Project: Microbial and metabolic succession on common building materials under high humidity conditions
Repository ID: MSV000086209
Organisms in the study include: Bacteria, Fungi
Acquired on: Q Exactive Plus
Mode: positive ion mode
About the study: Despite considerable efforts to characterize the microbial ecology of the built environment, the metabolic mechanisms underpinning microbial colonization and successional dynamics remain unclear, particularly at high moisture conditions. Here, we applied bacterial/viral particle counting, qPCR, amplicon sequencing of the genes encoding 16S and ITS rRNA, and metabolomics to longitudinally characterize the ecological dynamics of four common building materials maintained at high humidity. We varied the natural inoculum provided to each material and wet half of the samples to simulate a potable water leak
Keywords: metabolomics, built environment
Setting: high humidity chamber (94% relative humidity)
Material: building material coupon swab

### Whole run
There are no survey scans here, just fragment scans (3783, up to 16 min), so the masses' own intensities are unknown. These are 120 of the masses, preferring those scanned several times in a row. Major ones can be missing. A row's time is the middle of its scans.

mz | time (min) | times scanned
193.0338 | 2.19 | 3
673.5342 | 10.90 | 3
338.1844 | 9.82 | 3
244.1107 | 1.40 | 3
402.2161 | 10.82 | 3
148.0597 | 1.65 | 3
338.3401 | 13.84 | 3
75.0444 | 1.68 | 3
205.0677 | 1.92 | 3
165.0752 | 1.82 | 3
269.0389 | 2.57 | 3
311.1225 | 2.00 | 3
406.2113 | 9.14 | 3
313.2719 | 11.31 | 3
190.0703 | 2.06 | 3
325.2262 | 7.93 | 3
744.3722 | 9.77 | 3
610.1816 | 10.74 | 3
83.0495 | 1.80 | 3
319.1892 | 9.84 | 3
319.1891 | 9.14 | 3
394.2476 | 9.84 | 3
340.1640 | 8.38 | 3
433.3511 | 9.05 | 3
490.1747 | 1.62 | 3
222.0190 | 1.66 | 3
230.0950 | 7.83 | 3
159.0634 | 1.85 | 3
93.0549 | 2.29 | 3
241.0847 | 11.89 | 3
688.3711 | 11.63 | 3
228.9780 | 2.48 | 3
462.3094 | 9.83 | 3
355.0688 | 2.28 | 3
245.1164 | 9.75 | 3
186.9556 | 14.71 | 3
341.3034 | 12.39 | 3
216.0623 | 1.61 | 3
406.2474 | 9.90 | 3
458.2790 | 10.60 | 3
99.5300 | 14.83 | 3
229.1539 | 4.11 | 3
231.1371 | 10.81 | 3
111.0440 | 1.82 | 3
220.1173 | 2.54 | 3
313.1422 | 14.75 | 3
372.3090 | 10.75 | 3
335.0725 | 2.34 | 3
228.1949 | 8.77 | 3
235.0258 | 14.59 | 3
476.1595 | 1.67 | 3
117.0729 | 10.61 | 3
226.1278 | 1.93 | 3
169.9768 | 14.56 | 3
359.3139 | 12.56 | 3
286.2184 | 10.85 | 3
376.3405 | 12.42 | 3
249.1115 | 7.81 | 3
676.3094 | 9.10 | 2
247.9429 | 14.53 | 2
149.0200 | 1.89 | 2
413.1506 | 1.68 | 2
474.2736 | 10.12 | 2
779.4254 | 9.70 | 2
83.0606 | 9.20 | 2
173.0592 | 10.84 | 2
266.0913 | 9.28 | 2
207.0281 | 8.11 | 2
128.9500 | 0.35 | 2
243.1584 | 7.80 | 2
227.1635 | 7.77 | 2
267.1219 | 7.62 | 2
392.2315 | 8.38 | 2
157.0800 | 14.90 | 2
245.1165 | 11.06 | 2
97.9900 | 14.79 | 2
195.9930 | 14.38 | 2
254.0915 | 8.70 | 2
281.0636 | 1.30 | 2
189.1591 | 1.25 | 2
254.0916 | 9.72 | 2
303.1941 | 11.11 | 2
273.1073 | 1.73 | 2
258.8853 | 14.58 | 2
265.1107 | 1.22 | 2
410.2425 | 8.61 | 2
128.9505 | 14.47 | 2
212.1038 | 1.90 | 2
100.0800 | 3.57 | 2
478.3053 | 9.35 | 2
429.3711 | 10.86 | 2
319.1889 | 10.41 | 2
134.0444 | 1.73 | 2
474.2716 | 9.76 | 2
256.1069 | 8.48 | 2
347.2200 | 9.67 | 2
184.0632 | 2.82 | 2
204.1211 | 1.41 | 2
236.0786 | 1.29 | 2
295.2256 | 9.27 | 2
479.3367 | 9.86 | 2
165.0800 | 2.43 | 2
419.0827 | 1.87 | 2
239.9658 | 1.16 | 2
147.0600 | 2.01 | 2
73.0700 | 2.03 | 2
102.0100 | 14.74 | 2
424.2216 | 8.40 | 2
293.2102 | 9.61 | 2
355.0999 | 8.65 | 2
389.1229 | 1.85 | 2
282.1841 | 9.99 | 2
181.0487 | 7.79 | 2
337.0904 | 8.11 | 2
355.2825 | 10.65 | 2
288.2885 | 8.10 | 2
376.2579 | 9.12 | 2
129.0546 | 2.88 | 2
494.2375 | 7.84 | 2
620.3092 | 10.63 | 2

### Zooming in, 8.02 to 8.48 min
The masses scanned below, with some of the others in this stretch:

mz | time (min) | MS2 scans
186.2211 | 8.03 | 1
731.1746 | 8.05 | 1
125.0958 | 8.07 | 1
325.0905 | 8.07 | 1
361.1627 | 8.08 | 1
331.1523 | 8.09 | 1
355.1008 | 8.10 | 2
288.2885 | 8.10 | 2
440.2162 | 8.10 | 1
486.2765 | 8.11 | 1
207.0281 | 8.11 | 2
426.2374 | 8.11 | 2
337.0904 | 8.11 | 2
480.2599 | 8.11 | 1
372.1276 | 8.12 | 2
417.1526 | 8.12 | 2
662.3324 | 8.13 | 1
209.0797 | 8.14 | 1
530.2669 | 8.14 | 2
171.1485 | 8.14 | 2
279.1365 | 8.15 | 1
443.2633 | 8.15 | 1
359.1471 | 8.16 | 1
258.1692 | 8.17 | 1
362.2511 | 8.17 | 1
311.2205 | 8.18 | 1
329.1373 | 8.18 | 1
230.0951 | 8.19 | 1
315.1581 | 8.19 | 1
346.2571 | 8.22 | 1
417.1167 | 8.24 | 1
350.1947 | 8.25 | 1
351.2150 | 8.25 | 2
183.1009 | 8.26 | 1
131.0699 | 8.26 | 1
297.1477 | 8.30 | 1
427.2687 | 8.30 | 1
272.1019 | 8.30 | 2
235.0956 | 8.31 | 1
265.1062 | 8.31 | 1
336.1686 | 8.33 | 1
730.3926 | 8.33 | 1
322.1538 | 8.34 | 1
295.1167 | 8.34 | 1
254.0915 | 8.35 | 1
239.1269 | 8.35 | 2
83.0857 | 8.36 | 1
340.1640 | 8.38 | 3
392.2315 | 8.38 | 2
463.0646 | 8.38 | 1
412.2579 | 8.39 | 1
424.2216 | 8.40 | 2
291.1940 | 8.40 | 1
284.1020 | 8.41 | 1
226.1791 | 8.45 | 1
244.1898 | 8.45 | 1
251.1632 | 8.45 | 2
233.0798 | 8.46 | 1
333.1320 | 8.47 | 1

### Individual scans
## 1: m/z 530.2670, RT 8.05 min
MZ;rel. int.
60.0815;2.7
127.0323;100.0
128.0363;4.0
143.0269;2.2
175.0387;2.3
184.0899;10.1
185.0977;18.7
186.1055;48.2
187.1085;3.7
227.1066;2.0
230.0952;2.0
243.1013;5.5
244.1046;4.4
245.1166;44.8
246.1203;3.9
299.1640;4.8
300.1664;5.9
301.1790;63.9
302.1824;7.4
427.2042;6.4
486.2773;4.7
Tentative formulas, best first: C28H40N3O5S+ 0.09.

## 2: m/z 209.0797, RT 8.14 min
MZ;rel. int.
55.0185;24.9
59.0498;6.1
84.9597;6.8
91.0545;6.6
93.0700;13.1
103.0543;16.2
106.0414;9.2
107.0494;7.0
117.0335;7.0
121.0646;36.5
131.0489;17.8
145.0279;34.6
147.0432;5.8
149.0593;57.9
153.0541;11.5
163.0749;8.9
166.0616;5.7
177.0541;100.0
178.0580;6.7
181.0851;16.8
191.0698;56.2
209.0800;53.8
Formula C11H12O4, ion [M+H]+. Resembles Sinapaldehyde (COc1cc(C=CC=O)cc(OC)c1O) but not peak for peak; possibly an isomer. Class: Benzenoids > Phenols.
Peaks:
209.0800 = precursor
191.0698 = C11H11O3+ loss of H2O
177.0541 = C10H9O3+ loss of CH4O
153.0541 = C8H9O3+ loss of C3H4O
149.0593 = C9H9O2+ loss of C2H4O2
147.0432 = C9H7O2+ loss of C2H6O2
145.0279 = C9H5O2+
131.0489 = C9H7O+ loss of C2H6O3
121.0646 = C8H9O+ loss of C3H4O3
117.0335 = C8H5O+ loss of C3H8O3
107.0494 = C7H7O+
103.0543 = C8H7+
93.0700 = C7H9+
91.0545 = C7H7+
55.0185 = C3H3O+

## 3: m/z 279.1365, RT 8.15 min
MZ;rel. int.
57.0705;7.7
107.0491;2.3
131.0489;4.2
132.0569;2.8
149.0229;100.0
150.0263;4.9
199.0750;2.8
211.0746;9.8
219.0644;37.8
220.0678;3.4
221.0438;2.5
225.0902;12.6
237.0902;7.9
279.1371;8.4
Composition C19H19O2+; not identified further. This ion alone may not settle the call. Much of the strong signal is not assigned to this ion.

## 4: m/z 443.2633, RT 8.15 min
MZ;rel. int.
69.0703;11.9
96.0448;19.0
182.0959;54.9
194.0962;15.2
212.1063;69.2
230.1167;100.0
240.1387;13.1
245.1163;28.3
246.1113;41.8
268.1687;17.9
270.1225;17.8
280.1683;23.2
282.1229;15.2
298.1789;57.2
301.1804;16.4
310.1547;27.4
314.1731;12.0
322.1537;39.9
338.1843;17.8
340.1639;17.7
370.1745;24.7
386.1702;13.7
Ion C24H35N4O4+, likely [M+NH4]+ of C24H31N3O4; structure open.
Peaks:
370.1745 = C20H24N3O4+ loss of C4H11N
340.1639 = C19H22N3O3+
338.1843 = C20H24N3O2+
310.1547 = C18H20N3O2+
301.1804 = C19H25O3+
298.1789 = C19H24NO2+
282.1229 = C16H16N3O2+
280.1683 = C19H22NO+
270.1225 = C15H16N3O2+
268.1687 = C18H22NO+
245.1163 = C15H17O3+
240.1387 = C16H18NO+
230.1167 = C14H16NO2+
212.1063 = C14H14NO+
194.0962 = C14H12N+
182.0959 = C13H12N+
96.0448 = C5H6NO+
69.0703 = C5H9+

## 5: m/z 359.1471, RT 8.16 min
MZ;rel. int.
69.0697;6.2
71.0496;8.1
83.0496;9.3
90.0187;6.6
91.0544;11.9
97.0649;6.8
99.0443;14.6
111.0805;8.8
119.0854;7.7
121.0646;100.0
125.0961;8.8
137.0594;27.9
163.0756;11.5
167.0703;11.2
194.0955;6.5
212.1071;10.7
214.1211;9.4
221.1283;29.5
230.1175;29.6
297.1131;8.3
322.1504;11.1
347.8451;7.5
Ion formula probably C20H23O6+.
Peaks:
297.1131 = C18H17O4+ loss of C2H6O2
167.0703 = C9H11O3+
163.0756 = C10H11O2+
137.0594 = C8H9O2+
125.0961 = C8H13O+
121.0646 = C8H9O+
119.0854 = C9H11+
111.0805 = C7H11O+
99.0443 = C5H7O2+
97.0649 = C6H9O+
91.0544 = C7H7+
83.0496 = C5H7O+
71.0496 = C4H7O+
69.0697 = C5H9+
Chance of each structure for C20H22O6 [M+H]+:
COc1cc2c(c(OC)c1OC)C(=O)C(Cc1ccc(O)c(C)c1)CO2 (9%)
COc1cc2c(c(OC)c1OC)C(=O)C(Cc1ccc(C)c(O)c1)CO2 (5%)
other (86%)

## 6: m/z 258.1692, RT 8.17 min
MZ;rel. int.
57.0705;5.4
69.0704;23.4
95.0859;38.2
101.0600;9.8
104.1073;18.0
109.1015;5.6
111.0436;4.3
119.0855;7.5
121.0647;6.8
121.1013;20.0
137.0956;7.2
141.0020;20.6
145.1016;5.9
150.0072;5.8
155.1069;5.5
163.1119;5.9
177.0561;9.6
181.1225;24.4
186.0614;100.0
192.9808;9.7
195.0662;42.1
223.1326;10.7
Ion formula probably C13H24NO4+.

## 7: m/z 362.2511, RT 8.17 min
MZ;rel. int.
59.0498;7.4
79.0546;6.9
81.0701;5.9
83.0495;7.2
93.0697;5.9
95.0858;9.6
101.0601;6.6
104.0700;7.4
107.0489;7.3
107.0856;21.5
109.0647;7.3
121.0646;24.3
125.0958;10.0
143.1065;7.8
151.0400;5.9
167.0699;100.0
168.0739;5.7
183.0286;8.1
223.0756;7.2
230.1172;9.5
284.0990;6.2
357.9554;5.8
Low-mass fragments fit 107.0856 C8H11+, 104.0700 C4H10NO2+, 101.0601 C5H9O2+, 95.0858 C7H11+, 93.0697 C7H9+, 83.0495 C5H7O+, 81.0701 C6H9+, 79.0546 C6H7+, 59.0498 C3H7O+. Tentative formulas, best first: C18H36NO6+ 0.34.

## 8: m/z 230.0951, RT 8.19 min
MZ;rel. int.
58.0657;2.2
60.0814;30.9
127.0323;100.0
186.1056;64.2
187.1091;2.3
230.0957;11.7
Composition C9H16N3O2S+; not identified further.
Peaks:
230.0957 = precursor
186.1056 = C8H16N3S+ loss of CO2
127.0323 = C5H7N2S+
60.0814 = C3H10N+

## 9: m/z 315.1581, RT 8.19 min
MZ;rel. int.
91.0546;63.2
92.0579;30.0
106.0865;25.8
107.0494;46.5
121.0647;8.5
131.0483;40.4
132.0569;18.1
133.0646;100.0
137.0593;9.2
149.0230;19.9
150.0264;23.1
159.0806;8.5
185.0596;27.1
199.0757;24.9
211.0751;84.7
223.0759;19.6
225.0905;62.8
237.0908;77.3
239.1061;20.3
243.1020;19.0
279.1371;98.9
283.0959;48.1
Tentatively Oc1ccc2cc1Oc1ccc(cc1)CCC(O)CC(O)CC2 or a related isomer (C19H22O4, [M+H]+).
Peaks:
279.1371 = C19H19O2+ loss of 2 H2O
243.1020 = C15H15O3+ loss of C4H8O
239.1061 = C16H15O2+ loss of C3H8O2
237.0908 = C16H13O2+
225.0905 = C15H13O2+ loss of C4H10O2
211.0751 = C14H11O2+
199.0757 = C13H11O2+
185.0596 = C12H9O2+
159.0806 = C11H11O+
149.0230 = C8H5O3+
137.0593 = C8H9O2+
133.0646 = C9H9O+
132.0569 = C9H8O+•
131.0483 = C9H7O+
121.0647 = C8H9O+
107.0494 = C7H7O+
91.0546 = C7H7+
Chance of each structure for C19H22O4 [M+H]+:
Oc1ccc2cc1Oc1ccc(cc1)CCC(O)CC(O)CC2 (22%)
Oc1ccc2cc1Oc1ccc(cc1)C(O)CC(O)CCCC2 (5%)
other (73%)

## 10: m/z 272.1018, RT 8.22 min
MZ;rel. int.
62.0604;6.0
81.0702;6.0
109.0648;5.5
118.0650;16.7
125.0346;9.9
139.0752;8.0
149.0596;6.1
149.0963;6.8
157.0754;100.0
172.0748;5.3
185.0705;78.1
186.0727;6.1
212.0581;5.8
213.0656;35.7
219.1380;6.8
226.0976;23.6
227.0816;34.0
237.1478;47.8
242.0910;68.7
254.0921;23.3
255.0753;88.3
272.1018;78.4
Composition C14H14N3O3+; not identified further.
Peaks:
272.1018 = precursor
255.0753 = C14H11N2O3+ loss of NH3
254.0921 = C14H12N3O2+ loss of H2O
242.0910 = C13H12N3O2+ loss of CH2O
227.0816 = C13H11N2O2+ loss of CH3NO
226.0976 = C13H12N3O+ loss of CH2O2
213.0656 = C12H9N2O2+ loss of C2H5NO
185.0705 = C11H9N2O+ loss of C3H5NO2
172.0748 = C11H10NO+
157.0754 = C10H9N2+
149.0596 = C9H9O2+
139.0752 = C8H11O2+
125.0346 = C5H5N2O2+
118.0650 = C8H8N+
109.0648 = C7H9O+
81.0702 = C6H9+
62.0604 = C2H8NO+

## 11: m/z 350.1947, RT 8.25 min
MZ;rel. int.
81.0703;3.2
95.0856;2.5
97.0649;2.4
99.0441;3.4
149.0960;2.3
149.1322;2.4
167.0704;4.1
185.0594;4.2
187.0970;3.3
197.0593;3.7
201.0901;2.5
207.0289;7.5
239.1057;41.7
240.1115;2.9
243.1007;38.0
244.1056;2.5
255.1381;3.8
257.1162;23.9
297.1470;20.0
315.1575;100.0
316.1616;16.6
Ion C19H28NO5+, likely [M+NH4]+ of C19H24O5; structure open.
Peaks:
315.1575 = C19H23O4+ loss of H2O + NH3
297.1470 = C19H21O3+ loss of 2 H2O + NH3
257.1162 = C16H17O3+
239.1057 = C16H15O2+
207.0289 = C10H7O5+
185.0594 = C12H9O2+
167.0704 = C9H11O3+

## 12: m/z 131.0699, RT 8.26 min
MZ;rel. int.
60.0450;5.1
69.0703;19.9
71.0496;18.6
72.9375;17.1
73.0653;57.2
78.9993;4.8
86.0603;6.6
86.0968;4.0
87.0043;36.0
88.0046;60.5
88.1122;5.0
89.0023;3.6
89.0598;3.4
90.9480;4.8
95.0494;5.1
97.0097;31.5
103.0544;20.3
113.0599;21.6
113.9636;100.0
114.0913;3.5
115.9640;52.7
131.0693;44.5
Ion C6H11O3+, likely [M+H]+ of C6H10O3; structure open. Much of the strong signal is not assigned to this ion.

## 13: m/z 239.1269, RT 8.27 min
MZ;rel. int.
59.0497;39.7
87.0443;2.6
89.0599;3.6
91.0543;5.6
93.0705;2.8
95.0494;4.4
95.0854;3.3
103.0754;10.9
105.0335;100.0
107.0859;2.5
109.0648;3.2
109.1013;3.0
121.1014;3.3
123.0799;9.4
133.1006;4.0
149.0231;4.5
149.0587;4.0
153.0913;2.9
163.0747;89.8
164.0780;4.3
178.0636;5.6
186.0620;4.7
Ion C13H19O4+, likely [M+H]+ of C13H18O4; structure open.
Peaks:
163.0747 = C10H11O2+ loss of C3H8O2
123.0799 = C8H11O+
105.0335 = C7H5O+
103.0754 = C5H11O2+
95.0494 = C6H7O+
91.0543 = C7H7+
59.0497 = C3H7O+
Chance of each structure for C13H18O4 [M+H]+:
2-[2-(2-methoxyethoxy)ethoxy]-1-phenylethanone, COCCOCCOCC(=O)c1ccccc1 (14%)
1-(2-hydroxypropoxy)propan-2-yl benzoate, CC(O)COCC(C)OC(=O)c1ccccc1 (9%)
other (77%)

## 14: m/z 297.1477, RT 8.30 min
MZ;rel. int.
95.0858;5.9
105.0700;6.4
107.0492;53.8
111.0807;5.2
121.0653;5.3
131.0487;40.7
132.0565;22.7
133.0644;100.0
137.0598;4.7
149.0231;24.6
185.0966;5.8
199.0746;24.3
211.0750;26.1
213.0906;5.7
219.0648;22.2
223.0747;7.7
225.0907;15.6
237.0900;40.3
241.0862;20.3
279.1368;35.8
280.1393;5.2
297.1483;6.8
Composition C19H21O3+; not identified further.
Peaks:
297.1483 = precursor
279.1368 = C19H19O2+ loss of H2O
241.0862 = C15H13O3+ loss of C4H8
237.0900 = C16H13O2+ loss of C3H8O
225.0907 = C15H13O2+ loss of C4H8O
223.0747 = C15H11O2+ loss of C4H10O
213.0906 = C14H13O2+ loss of C5H8O
211.0750 = C14H11O2+ loss of C5H10O
199.0746 = C13H11O2+ loss of C6H10O
185.0966 = C13H13O+
149.0231 = C8H5O3+
137.0598 = C8H9O2+
133.0644 = C9H9O+
132.0565 = C9H8O+•
131.0487 = C9H7O+
121.0653 = C8H9O+
111.0807 = C7H11O+
107.0492 = C7H7O+
105.0700 = C8H9+
95.0858 = C7H11+

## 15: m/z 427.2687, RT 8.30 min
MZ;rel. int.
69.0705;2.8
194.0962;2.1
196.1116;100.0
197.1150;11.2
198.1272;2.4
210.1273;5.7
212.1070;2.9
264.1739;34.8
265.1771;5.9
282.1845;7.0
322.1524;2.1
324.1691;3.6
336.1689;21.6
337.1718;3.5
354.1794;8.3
Tentative formulas, best first: C24H35N4O3+ 0.13.

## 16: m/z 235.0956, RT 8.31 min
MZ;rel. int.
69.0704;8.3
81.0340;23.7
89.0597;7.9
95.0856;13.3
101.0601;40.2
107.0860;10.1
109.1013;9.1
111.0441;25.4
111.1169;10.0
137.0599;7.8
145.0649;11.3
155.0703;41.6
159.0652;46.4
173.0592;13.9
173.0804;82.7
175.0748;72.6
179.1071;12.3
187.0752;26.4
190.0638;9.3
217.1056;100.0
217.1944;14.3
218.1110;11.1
Ion C13H15O4+, likely [M+H]+ of C13H14O4; structure open.
Peaks:
187.0752 = C12H11O2+ loss of CH4O2
179.1071 = C11H15O2+ loss of C2O2
175.0748 = C11H11O2+ loss of C2H4O2
173.0592 = C11H9O2+ loss of C2H6O2
159.0652 = C7H11O4+ loss of C6H4
155.0703 = C8H11O3+ loss of C5H4O
145.0649 = C10H9O+ loss of C3H6O3
137.0599 = C8H9O2+ loss of C5H6O2
111.0441 = C6H7O2+
107.0860 = C8H11+
101.0601 = C5H9O2+
95.0856 = C7H11+
89.0597 = C4H9O2+
81.0340 = C5H5O+
69.0704 = C5H9+

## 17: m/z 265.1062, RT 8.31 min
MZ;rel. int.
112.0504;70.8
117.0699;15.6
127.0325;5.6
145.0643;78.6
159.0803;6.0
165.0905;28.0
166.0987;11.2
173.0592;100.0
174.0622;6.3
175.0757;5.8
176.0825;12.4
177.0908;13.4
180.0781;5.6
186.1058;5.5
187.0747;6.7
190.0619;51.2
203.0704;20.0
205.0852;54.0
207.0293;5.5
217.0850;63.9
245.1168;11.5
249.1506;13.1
Composition C14H17O5+; not identified further.
Peaks:
217.0850 = C13H13O3+ loss of CH4O2
207.0293 = C10H7O5+ loss of C4H10
205.0852 = C12H13O3+ loss of C2H4O2
203.0704 = C12H11O3+ loss of C2H6O2
190.0619 = C11H10O3+•
187.0747 = C12H11O2+ loss of C2H6O3
177.0908 = C11H13O2+ loss of C3H4O3
176.0825 = C11H12O2+•
175.0757 = C11H11O2+ loss of C3H6O3
173.0592 = C11H9O2+ loss of C3H8O3
166.0987 = C10H14O2+•
165.0905 = C10H13O2+
159.0803 = C11H11O+
145.0643 = C10H9O+
117.0699 = C9H9+

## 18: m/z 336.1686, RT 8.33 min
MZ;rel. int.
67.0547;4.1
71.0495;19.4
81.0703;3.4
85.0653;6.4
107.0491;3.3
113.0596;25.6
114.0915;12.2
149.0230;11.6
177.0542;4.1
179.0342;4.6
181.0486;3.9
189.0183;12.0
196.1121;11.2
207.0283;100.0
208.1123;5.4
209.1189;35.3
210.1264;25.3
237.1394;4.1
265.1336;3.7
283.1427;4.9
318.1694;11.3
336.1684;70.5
Ion formula probably C20H22N3O2+. Possibly formed in the source.

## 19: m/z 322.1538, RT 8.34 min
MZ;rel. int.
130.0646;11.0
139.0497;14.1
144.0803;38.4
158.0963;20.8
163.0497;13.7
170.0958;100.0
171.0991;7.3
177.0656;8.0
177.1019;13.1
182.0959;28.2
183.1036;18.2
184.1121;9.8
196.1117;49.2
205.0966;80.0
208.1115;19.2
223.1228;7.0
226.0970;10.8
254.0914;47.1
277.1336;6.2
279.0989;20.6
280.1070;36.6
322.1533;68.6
Composition C19H20N3O2+; not identified further.
Peaks:
322.1533 = precursor
280.1070 = C16H14N3O2+ loss of C3H6
279.0989 = C16H13N3O2+•
277.1336 = C18H17N2O+ loss of CH3NO
254.0914 = C14H12N3O2+ loss of C5H8
226.0970 = C13H12N3O+ loss of C6H8O
223.1228 = C15H15N2+ loss of C4H5NO2
208.1115 = C15H14N+
205.0966 = C11H13N2O2+
196.1117 = C14H14N+
184.1121 = C13H14N+
183.1036 = C13H13N+•
182.0959 = C13H12N+
177.1019 = C10H13N2O+
177.0656 = C9H9N2O2+
170.0958 = C12H12N+
163.0497 = C8H7N2O2+
158.0963 = C11H12N+
144.0803 = C10H10N+
139.0497 = C6H7N2O2+
130.0646 = C9H8N+

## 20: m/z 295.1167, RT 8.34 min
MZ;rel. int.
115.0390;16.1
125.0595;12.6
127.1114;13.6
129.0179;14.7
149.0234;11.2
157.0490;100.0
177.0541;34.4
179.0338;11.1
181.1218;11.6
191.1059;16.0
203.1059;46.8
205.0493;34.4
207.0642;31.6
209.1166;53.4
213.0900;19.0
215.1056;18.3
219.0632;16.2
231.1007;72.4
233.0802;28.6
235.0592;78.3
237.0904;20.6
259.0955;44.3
Likely 3-(2,4-dihydroxypentyl)-8-hydroxy-6-methoxyisochromen-1-one, COc1cc(O)c2c(=O)oc(CC(O)CC(C)O)cc2c1 or a close isomer (C15H18O6, [M+H]+).
Peaks:
259.0955 = C15H15O4+ loss of 2 H2O
235.0592 = C12H11O5+ loss of C3H8O
233.0802 = C13H13O4+ loss of C2H6O2
231.1007 = C14H15O3+ loss of CH2O2 + H2O
215.1056 = C14H15O2+ loss of CH4O4
213.0900 = C14H13O2+
209.1166 = C12H17O3+ loss of C3H2O3
207.0642 = C11H11O4+ loss of C4H8O2
205.0493 = C11H9O4+ loss of C4H10O2
203.1059 = C13H15O2+ loss of C2H4O4
191.1059 = C12H15O2+
181.1218 = C11H17O2+
179.0338 = C9H7O4+
177.0541 = C10H9O3+
157.0490 = C7H9O4+
149.0234 = C8H5O3+
129.0179 = C5H5O4+
127.1114 = C8H15O+
125.0595 = C7H9O2+
115.0390 = C5H7O3+
Chance of each structure for C15H18O6 [M+H]+:
3-(2,4-dihydroxypentyl)-8-hydroxy-6-methoxyisochromen-1-one, COc1cc(O)c2c(=O)oc(CC(O)CC(C)O)cc2c1 (18%)
other (82%)

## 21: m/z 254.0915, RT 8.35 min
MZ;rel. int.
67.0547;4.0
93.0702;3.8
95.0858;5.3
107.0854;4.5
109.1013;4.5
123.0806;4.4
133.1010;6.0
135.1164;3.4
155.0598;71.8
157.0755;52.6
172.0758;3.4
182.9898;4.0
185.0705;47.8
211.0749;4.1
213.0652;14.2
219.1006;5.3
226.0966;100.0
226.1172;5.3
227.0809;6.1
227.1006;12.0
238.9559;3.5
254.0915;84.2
Ion C14H12N3O2+, likely [M+H]+ of C14H11N3O2; structure open.
Peaks:
254.0915 = precursor
227.0809 = C13H11N2O2+ loss of HCN
226.0966 = C13H12N3O+ loss of CO
213.0652 = C12H9N2O2+ loss of C2H3N
185.0705 = C11H9N2O+ loss of C3H3NO
157.0755 = C10H9N2+ loss of C4H3NO2
155.0598 = C10H7N2+ loss of C4H5NO2
Chance of each structure for C14H11N3O2 [M+H]+:
Cc1nc(O)c(C=C2C=Nc3ccccc32)[nH]c1=O (in silico) (23%)
other (77%)

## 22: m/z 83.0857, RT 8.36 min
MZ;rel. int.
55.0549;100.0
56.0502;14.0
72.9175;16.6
Ion C6H11+, likely [M+H-H2O]+ of C6H12O; structure open. A better scan would help confirm this.
Peaks:
55.0549 = C4H7+ loss of C2H4
Chance of each structure for C6H12O [M+H-H2O]+:
2-HEXEN-1-OL, CCCC=CCO (19%)
Cyclohexanol, OC1CCCCC1 (6%)
1-hexen-3-ol, C=CC(O)CCC (5%)
other (70%)

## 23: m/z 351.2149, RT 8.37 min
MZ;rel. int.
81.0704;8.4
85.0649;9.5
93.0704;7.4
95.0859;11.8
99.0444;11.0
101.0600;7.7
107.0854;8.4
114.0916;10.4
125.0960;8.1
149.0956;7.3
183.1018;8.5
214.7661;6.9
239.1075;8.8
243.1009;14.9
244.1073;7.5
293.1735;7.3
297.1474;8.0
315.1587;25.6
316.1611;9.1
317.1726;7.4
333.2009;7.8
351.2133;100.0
Low-mass fragments fit 114.0916 C6H12NO+, 107.0854 C8H11+, 101.0600 C5H9O2+, 99.0444 C5H7O2+, 95.0859 C7H11+, 93.0704 C7H9+, 85.0649 C5H9O+, 81.0704 C6H9+.

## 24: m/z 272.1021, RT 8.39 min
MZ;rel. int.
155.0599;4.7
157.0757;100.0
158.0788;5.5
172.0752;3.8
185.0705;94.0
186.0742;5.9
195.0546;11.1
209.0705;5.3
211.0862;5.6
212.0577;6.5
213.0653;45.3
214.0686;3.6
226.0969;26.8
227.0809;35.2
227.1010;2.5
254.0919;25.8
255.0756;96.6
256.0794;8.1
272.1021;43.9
Composition C14H14N3O3+; not identified further.
Peaks:
272.1021 = precursor
255.0756 = C14H11N2O3+ loss of NH3
254.0919 = C14H12N3O2+ loss of H2O
227.0809 = C13H11N2O2+ loss of CH3NO
226.0969 = C13H12N3O+ loss of CH2O2
213.0653 = C12H9N2O2+ loss of C2H5NO
211.0862 = C13H11N2O+ loss of CH3NO2
209.0705 = C13H9N2O+ loss of CH5NO2
195.0546 = C12H7N2O+ loss of C2H7NO2
185.0705 = C11H9N2O+ loss of C3H5NO2
157.0757 = C10H9N2+
155.0599 = C10H7N2+

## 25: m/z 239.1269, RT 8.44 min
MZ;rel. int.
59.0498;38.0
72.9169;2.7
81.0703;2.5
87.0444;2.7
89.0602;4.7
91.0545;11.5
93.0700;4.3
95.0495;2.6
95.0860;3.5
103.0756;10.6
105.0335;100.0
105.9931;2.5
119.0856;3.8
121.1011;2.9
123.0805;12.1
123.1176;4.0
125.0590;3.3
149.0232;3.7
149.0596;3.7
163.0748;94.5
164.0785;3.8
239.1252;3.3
Ion C13H19O4+, likely [M+H]+ of C13H18O4; structure open.
Peaks:
239.1252 = precursor
163.0748 = C10H11O2+ loss of C3H8O2
123.1176 = C9H15+
123.0805 = C8H11O+
105.0335 = C7H5O+
103.0756 = C5H11O2+
93.0700 = C7H9+
91.0545 = C7H7+
89.0602 = C4H9O2+
59.0498 = C3H7O+
Chance of each structure for C13H18O4 [M+H]+:
2-[2-(2-methoxyethoxy)ethoxy]-1-phenylethanone, COCCOCCOCC(=O)c1ccccc1 (14%)
1-(2-hydroxypropoxy)propan-2-yl benzoate, CC(O)COCC(C)OC(=O)c1ccccc1 (9%)
other (77%)

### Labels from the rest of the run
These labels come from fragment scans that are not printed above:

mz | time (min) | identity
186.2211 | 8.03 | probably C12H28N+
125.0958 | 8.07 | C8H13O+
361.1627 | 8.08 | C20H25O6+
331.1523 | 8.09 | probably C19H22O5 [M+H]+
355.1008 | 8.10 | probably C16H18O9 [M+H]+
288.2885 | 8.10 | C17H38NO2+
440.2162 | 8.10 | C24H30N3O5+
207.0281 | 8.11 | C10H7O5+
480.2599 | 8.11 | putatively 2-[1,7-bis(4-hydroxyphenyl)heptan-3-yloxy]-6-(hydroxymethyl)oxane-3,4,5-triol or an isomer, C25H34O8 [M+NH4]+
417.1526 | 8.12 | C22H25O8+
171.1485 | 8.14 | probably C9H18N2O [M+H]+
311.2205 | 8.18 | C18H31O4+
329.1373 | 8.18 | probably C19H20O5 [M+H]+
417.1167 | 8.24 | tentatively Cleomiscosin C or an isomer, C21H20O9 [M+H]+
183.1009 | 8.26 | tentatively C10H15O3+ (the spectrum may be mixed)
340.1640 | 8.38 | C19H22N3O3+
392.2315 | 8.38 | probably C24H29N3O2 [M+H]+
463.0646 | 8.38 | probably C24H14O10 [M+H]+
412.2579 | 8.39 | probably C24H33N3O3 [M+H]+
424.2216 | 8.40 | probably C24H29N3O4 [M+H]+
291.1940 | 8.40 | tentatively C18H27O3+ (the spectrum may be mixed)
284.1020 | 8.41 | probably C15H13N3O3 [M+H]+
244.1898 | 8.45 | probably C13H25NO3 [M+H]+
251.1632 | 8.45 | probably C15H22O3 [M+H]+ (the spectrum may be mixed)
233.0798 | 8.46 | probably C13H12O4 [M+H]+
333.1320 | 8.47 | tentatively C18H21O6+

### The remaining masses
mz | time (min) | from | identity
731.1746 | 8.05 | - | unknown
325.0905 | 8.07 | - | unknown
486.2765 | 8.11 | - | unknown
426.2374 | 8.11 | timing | probably [M+H]+ of the molecule that gives 443.2633 (C24H31N3O4)
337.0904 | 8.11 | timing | probably [M+H-H2O]+ of the molecule that gives 355.1008 (C16H18O9)
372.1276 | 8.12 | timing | probably [M+NH4]+ of the molecule that gives 355.1008 (C16H18O9)
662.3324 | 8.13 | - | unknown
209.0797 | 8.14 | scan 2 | tentatively Sinapaldehyde or an isomer, C11H12O4 [M+H]+
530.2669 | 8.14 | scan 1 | unknown
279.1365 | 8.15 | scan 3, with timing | probably [M+H-2H2O]+ of the molecule that gives 315.1581 (tentatively Oc1ccc2cc1Oc1ccc(cc1)CCC(O)CC(O)CC2 or an isomer)
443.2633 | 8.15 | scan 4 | probably C24H31N3O4 [M+NH4]+
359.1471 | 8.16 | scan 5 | tentatively C20H23O6+
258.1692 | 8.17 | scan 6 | tentatively C13H24NO4+
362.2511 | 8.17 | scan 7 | unknown
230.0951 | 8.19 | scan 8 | C9H16N3O2S+
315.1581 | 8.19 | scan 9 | tentatively Oc1ccc2cc1Oc1ccc(cc1)CCC(O)CC(O)CC2 or an isomer, C19H22O4 [M+H]+
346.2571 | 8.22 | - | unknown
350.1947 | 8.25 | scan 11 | probably C19H24O5 [M+NH4]+
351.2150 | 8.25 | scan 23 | unknown
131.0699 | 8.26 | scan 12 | probably C6H10O3 [M+H]+ (the spectrum may be mixed)
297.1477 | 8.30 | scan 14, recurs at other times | C19H21O3+ (perhaps background, or a peak's tail)
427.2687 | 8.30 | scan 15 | unknown
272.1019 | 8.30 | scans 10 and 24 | C14H14N3O3+
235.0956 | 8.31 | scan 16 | probably C13H14O4 [M+H]+
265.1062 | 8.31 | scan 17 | C14H17O5+
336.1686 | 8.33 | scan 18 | tentatively C20H22N3O2+
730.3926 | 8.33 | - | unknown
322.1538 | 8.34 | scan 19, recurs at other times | C19H20N3O2+ (perhaps background, or a peak's tail)
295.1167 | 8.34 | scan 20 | likely 3-(2,4-dihydroxypentyl)-8-hydroxy-6-methoxyisochromen-1-one or an isomer, C15H18O6 [M+H]+
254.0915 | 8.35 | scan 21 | probably C14H11N3O2 [M+H]+
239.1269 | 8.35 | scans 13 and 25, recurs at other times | probably C13H18O4 [M+H]+ (perhaps background, or a peak's tail)
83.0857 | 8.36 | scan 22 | probably C6H12O [M+H-H2O]+
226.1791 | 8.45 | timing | probably [M+H-H2O]+ of the molecule that gives 244.1898 (C13H25NO3)

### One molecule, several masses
- At 8.10 min, 3 masses probably come from one molecule, C16H18O9: 355.1008 [M+H]+, 372.1276 [M+NH4]+ and 337.0904 [M+H-H2O]+.
- At 8.15 min, 2 masses probably come from one molecule, C24H31N3O4: 443.2633 [M+NH4]+ and 426.2374 [M+H]+.
- At 8.19 min, 2 masses probably come from one molecule, tentatively Oc1ccc2cc1Oc1ccc(cc1)CCC(O)CC(O)CC2 or an isomer (C19H22O4): 315.1581 [M+H]+ and 279.1365 [M+H-2H2O]+.
- At 8.45 min, 2 masses probably come from one molecule, C13H25NO3: 244.1898 [M+H]+ and 226.1791 [M+H-H2O]+.